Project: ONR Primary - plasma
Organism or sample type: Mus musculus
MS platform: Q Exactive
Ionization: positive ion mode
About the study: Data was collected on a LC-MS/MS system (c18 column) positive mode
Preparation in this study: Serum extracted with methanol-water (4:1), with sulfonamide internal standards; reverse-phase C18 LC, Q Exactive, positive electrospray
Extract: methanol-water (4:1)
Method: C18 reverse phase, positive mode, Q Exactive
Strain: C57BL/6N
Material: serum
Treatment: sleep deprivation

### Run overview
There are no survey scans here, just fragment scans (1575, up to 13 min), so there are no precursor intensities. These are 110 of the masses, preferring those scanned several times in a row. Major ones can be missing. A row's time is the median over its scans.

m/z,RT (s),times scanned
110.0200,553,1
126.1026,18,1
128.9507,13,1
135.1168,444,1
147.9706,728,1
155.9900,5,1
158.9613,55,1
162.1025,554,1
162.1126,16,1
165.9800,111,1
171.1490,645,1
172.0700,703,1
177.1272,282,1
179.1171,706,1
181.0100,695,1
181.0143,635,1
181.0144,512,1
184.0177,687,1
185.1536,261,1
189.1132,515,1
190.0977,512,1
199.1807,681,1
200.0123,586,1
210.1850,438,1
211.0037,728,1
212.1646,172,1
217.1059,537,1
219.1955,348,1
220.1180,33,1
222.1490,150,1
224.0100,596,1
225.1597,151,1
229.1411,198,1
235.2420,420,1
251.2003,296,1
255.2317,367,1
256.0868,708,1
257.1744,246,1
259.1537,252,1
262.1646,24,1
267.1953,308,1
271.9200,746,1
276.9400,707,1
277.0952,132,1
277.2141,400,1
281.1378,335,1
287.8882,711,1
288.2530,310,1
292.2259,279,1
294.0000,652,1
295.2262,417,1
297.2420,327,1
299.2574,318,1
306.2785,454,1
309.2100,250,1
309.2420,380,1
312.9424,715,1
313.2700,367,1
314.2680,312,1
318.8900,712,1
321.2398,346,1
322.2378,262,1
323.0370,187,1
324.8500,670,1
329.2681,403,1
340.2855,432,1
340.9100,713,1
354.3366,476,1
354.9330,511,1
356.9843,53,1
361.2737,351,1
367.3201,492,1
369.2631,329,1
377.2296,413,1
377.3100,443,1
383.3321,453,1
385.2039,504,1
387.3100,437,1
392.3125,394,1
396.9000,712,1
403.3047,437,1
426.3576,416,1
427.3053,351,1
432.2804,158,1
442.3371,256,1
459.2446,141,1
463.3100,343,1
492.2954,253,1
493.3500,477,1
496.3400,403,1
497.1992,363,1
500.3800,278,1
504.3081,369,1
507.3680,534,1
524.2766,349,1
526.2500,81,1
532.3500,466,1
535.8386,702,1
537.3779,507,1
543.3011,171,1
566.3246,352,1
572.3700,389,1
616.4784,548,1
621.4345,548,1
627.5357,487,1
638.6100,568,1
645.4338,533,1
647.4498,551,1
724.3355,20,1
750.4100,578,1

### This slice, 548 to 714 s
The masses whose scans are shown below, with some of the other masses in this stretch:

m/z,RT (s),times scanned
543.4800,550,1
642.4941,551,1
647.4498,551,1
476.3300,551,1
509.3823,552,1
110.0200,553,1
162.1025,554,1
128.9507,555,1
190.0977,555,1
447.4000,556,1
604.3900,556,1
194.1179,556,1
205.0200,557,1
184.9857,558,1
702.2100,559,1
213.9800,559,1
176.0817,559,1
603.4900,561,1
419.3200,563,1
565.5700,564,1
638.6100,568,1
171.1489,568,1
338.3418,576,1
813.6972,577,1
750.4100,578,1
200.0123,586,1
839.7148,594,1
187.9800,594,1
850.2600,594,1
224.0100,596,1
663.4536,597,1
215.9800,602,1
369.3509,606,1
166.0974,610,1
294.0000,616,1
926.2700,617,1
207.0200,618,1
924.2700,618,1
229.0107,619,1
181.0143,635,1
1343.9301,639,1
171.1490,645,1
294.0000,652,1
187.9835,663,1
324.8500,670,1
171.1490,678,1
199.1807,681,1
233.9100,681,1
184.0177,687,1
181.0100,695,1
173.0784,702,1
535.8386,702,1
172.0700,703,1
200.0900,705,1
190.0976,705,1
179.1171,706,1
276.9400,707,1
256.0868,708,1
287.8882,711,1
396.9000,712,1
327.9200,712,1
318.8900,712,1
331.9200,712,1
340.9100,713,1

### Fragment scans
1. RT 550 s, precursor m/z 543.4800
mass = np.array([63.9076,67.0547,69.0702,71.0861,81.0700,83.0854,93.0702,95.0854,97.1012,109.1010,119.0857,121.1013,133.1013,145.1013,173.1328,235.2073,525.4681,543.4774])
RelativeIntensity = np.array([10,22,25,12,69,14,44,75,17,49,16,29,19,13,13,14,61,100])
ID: The ion is C36H63O3+. (p = 0.97).
Peak assignments: 543.4774 C36H63O3+ (precursor) | 525.4681 C36H61O2+ | 173.1328 C13H17+ | 145.1013 C11H13+ | 133.1013 C10H13+ | 121.1013 C9H13+ | 119.0857 C9H11+ | 109.1010 C8H13+ | 97.1012 C7H13+ | 95.0854 C7H11+ | 93.0702 C7H9+ | 83.0854 C6H11+ | 81.0700 C6H9+ | 71.0861 C5H11+ | 69.0702 C5H9+ | 67.0547 C5H7+
Possible structures (probability): 0.06 CCCCCC=CCC=CCCCCCCCC(=O)OC(=O)CCCCCCCC=CCC=CCCCCC as [M+H]+ | 0.04 CCCCCCC1C=CC(CCCCCCCC(=O)O)C(C=CCCCCCCCC(=O)O)C1CCCCCC as [M+H-H2O]+ | 0.90 something else

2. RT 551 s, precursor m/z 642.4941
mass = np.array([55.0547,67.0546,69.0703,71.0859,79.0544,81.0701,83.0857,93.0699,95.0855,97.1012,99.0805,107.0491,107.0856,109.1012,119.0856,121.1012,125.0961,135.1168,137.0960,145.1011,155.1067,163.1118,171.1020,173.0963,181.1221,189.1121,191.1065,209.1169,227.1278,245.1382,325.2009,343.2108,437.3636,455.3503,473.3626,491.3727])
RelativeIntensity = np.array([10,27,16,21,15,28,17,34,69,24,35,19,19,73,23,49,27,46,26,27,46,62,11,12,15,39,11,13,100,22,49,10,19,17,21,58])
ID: Likely formula C36H64O8 ([M+NH4]+, ion C36H68NO8+). (p = 0.89).
Peak assignments: 437.3636 C27H49O4+ | 343.2108 C18H31O6+ | 325.2009 C18H29O5+ | 245.1382 C12H21O5+ | 227.1278 C12H19O4+ | 209.1169 C12H17O3+ | 191.1065 C12H15O2+ | 189.1121 C9H17O4+ | 181.1221 C11H17O2+ | 173.0963 C12H13O+ | 171.1020 C9H15O3+ | 163.1118 C11H15O+ | 155.1067 C9H15O2+ | 145.1011 C11H13+ | 137.0960 C9H13O+ | 135.1168 C10H15+ | 125.0961 C8H13O+ | 121.1012 C9H13+ | 119.0856 C9H11+ | 109.1012 C8H13+ | 107.0856 C8H11+ | 107.0491 C7H7O+ | 99.0805 C6H11O+ | 97.1012 C7H13+ | 95.0855 C7H11+ | 93.0699 C7H9+ | 83.0857 C6H11+ | 81.0701 C6H9+ | 79.0544 C6H7+ | 71.0859 C5H11+ | 69.0703 C5H9+ | 67.0546 C5H7+ | 55.0547 C4H7+

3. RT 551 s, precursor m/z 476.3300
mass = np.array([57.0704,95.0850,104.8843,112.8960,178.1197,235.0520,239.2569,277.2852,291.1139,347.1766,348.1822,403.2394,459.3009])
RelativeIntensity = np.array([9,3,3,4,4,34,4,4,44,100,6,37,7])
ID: Tentatively bis(2,4-ditert-butylphenyl) hydrogen phosphite, CC(C)(C)c1ccc(OP(O)Oc2ccc(C(C)(C)C)cc2C(C)(C)C)c(C(C)(C)C)c1 (C28H43O3P, [M+NH4]+). (p = 0.57). Class: Benzene and substituted derivatives.
Peak assignments: 459.3009 C28H44O3P+ | 403.2394 C24H36O3P+ | 347.1766 C20H28O3P+ | 291.1139 C16H20O3P+ | 235.0520 C12H12O3P+ | 57.0704 C4H9+
Possible structures for C28H43O3P [M+NH4]+ (probability): 0.57 bis(2,4-ditert-butylphenyl) hydrogen phosphite, CC(C)(C)c1ccc(OP(O)Oc2ccc(C(C)(C)C)cc2C(C)(C)C)c(C(C)(C)C)c1 | 0.43 something else

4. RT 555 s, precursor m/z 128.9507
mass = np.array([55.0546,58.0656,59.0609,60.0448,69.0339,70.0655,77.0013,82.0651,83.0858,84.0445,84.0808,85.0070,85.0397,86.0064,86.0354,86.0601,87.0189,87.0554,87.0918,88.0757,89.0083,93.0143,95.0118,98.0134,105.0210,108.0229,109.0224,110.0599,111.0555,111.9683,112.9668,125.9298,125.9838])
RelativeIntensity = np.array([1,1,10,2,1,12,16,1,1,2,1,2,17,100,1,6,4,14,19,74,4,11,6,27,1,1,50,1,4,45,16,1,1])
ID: No annotation.

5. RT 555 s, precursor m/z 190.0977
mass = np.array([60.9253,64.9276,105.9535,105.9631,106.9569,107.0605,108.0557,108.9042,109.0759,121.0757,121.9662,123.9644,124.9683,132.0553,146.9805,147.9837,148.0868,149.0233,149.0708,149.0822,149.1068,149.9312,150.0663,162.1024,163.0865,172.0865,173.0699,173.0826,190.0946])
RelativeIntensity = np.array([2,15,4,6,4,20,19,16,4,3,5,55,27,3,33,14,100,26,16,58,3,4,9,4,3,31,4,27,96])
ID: Mass differences fit H2O to 172.0865, C2H2O to 148.0868. Fragments with one fitting formula: 172.0865 C10H10N3+, 149.0822 C7H9N4+, 148.0868 C8H10N3+, 108.0557 C5H6N3+, 107.0605 C6H7N2+.

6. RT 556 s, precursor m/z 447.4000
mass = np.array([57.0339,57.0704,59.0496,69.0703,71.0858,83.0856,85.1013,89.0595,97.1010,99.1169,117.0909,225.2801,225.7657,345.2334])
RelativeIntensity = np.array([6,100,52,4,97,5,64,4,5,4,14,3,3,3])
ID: Fragments with one fitting formula: 117.0909 C6H13O2+, 85.1013 C6H13+, 71.0858 C5H11+, 59.0496 C3H7O+, 57.0704 C4H9+, 57.0339 C3H5O+. Formula candidates: C33H51+ 0.30.

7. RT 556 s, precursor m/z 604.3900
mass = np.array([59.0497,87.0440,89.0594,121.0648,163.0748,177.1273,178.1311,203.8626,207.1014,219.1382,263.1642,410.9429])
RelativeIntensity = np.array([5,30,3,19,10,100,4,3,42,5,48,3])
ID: Formula candidates: C27H58NO13+ 0.72. The first would be C27H54O13 as [M+NH4]+. Under C27H58NO13+: assigned product ions: 263.1642 C16H23O3+, 219.1382 C14H19O2+, 207.1014 C12H15O3+, 177.1273 C12H17O+, 163.0748 C10H11O2+, 121.0648 C8H9O+, 87.0440 C4H7O2+, 59.0497 C3H7O+.

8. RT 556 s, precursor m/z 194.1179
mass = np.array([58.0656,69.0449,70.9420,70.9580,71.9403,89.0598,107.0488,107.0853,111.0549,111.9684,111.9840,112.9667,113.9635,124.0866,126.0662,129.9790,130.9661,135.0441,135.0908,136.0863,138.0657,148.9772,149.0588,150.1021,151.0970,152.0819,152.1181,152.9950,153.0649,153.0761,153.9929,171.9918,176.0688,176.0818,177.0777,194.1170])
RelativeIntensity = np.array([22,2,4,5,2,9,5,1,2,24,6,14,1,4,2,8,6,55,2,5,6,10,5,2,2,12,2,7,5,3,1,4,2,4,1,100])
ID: The ion is C11H16NO2+.

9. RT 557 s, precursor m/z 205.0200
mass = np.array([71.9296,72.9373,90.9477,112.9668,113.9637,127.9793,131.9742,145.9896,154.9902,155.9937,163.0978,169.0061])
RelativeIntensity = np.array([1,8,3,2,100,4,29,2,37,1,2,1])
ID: Likely inorganic or metal-containing ion. (p = 0.80)

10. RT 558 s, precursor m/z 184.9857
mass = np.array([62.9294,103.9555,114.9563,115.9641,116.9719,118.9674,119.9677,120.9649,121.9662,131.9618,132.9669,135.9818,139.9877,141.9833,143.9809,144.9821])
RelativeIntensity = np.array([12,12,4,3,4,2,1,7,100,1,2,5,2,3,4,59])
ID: Likely inorganic or metal-containing ion. (p = 0.80)

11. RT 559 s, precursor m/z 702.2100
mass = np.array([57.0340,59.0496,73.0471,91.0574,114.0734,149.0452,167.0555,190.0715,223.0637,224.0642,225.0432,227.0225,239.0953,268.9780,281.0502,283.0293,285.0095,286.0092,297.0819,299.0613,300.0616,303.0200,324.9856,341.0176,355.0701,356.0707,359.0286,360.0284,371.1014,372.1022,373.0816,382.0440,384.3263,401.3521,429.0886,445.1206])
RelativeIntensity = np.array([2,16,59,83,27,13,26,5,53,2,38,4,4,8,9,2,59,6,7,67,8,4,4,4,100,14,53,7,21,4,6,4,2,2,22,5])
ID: Likely siloxane background ion. (p = 0.95)

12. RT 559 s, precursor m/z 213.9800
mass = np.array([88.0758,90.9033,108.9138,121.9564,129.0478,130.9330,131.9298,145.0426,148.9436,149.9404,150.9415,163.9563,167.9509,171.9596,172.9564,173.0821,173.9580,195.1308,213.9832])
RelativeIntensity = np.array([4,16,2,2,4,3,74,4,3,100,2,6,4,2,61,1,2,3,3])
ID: Likely inorganic or metal-containing ion. (p = 0.80)

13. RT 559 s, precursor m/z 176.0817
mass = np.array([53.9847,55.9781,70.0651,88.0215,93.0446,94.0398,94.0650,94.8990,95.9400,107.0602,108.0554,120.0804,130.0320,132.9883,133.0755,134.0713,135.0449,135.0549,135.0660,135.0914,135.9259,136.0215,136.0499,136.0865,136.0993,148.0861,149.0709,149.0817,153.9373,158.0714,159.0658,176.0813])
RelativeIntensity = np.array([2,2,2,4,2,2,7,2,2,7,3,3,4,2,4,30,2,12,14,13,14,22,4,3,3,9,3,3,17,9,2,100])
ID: The ion is C9H10N3O+.

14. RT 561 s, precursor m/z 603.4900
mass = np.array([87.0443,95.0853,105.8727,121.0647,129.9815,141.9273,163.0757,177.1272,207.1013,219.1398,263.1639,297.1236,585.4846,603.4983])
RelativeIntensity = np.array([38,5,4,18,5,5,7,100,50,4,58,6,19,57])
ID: Fragments with one fitting formula: 121.0647 C8H9O+, 87.0443 C4H7O2+. Formula candidates: C38H68O3P+ 0.89. The first would be C38H67O3P as [M+H]+.

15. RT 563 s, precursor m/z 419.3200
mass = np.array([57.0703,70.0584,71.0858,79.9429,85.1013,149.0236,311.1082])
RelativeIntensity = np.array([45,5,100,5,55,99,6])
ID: Fragments with one fitting formula: 85.1013 C6H13+, 71.0858 C5H11+, 57.0703 C4H9+.

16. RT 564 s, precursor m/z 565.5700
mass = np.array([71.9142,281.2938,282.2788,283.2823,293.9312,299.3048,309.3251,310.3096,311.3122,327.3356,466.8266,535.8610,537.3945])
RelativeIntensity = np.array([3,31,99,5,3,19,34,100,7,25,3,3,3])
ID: [M+H]+ of C36H72N2O2; probably N-[2-(hexadecanoylamino)ethyl]octadecanamide, CCCCCCCCCCCCCCCCCC(=O)NCCNC(=O)CCCCCCCCCCCCCCC or a near isomer. (p = 0.73).
Peak assignments: 327.3356 C20H43N2O+ | 310.3096 C20H40NO+ | 309.3251 C20H41N2+ | 299.3048 C18H39N2O+ | 282.2788 C18H36NO+

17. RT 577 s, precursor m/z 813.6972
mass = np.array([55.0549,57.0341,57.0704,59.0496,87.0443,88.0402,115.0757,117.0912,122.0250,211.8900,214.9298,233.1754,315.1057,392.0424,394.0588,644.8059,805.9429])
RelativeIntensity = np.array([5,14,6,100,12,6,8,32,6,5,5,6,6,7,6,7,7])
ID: Best ion formula, uncertain: C52H93O6+. (p = 0.66).
Peak assignments: 233.1754 C12H25O4+ | 117.0912 C6H13O2+ | 115.0757 C6H11O2+ | 87.0443 C4H7O2+ | 59.0496 C3H7O+ | 57.0704 C4H9+ | 57.0341 C3H5O+ | 55.0549 C4H7+

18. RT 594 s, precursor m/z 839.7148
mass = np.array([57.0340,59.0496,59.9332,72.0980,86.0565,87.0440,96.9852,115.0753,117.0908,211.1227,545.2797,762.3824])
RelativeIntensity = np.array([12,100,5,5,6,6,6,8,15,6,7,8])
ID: Fragments with one fitting formula: 117.0908 C6H13O2+, 115.0753 C6H11O2+, 87.0440 C4H7O2+, 59.0496 C3H7O+, 57.0340 C3H5O+.

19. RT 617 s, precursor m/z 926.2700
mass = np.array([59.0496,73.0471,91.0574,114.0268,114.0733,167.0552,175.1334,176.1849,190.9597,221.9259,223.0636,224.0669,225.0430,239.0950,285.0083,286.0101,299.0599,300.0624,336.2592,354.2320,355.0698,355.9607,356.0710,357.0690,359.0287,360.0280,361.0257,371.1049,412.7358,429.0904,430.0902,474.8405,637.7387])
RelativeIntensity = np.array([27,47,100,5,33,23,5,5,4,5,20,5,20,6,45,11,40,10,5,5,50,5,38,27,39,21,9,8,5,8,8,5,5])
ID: Likely siloxane background ion. (p = 0.95)

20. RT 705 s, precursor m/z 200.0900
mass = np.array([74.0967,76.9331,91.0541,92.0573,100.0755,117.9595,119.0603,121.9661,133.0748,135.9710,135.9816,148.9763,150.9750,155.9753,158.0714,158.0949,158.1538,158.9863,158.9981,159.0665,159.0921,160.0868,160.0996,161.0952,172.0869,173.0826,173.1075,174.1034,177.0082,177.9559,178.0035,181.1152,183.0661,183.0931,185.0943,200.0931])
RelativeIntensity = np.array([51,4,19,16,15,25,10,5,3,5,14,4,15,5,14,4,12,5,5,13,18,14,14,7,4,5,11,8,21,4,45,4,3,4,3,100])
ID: Fragments with one fitting formula: 119.0603 C7H7N2+, 100.0755 C5H10NO+, 91.0541 C7H7+, 74.0967 C4H12N+. Commonly read as 91.0541 (benzyl or tropylium), though other structures fit.

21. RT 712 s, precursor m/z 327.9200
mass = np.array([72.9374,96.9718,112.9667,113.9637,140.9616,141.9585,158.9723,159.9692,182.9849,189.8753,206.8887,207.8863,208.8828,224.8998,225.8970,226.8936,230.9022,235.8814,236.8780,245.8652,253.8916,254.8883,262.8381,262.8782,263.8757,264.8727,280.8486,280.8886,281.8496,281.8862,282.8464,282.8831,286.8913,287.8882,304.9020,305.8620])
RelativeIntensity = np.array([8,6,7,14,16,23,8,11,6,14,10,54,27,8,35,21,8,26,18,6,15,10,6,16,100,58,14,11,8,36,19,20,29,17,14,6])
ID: Likely inorganic or metal-containing ion. (p = 0.80)

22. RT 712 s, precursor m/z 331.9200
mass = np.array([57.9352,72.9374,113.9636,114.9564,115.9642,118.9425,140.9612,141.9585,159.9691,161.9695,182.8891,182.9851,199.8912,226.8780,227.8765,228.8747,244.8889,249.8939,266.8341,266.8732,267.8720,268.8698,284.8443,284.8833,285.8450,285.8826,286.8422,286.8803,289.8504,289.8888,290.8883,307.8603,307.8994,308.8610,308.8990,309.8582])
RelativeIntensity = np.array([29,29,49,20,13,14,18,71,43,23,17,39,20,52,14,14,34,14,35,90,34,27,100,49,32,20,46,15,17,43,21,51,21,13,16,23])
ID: Likely inorganic or metal-containing ion. (p = 0.65)

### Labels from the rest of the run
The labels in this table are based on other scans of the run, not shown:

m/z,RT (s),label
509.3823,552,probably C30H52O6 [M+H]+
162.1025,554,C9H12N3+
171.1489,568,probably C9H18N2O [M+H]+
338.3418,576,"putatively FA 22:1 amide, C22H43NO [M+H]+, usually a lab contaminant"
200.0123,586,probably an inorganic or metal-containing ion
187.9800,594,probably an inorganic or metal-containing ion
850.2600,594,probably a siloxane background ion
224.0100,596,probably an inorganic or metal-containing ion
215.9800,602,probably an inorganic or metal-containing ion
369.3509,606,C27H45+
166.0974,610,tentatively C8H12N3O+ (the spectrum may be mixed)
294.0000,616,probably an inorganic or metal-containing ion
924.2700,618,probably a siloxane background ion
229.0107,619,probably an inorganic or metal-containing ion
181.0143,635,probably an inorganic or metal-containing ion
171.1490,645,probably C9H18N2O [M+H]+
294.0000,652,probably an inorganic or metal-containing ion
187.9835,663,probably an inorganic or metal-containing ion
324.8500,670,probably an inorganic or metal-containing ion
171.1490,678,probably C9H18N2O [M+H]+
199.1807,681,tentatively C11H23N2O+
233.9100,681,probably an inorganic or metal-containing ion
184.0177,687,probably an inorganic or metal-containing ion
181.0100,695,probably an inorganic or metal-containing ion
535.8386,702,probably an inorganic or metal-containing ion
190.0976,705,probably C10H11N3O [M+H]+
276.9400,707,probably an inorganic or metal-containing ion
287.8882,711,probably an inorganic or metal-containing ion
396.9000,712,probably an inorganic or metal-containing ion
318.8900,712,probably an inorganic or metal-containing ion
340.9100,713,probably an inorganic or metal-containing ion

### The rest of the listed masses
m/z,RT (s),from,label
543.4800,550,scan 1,C36H63O3+
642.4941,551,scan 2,probably C36H64O8 [M+NH4]+
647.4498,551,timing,probably [M+Na]+ of the molecule that gives 642.4941 (C36H64O8)
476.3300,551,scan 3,"tentatively bis(2,4-ditert-butylphenyl) hydrogen phosphite, C28H43O3P [M+NH4]+, usually a lab contaminant"
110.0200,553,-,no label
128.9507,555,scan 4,no label
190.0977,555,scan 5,no label
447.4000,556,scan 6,no label
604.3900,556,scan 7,no label
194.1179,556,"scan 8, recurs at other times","probably C11H16NO2+ (perhaps background, or a peak's tail)"
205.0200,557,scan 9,probably an inorganic or metal-containing ion
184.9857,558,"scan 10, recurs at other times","probably an inorganic or metal-containing ion (perhaps background, or a peak's tail)"
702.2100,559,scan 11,probably a siloxane background ion
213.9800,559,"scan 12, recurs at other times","probably an inorganic or metal-containing ion (perhaps background, or a peak's tail)"
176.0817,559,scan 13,probably C9H10N3O+
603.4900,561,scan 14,no label
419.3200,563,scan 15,no label
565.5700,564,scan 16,"likely N-[2-(hexadecanoylamino)ethyl]octadecanamide or an isomer, C36H72N2O2 [M+H]+, usually a lab contaminant"
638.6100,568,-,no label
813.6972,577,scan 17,tentatively C52H93O6+
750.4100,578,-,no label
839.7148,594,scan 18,no label
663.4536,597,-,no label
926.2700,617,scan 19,probably a siloxane background ion
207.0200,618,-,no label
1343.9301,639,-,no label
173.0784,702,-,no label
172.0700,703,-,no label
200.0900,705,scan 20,no label
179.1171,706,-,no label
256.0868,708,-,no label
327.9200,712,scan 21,probably an inorganic or metal-containing ion
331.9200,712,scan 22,probably an inorganic or metal-containing ion

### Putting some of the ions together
- At 551 s, 2 masses probably come from one molecule, C36H64O8: 642.4941 [M+NH4]+ and 647.4498 [M+Na]+.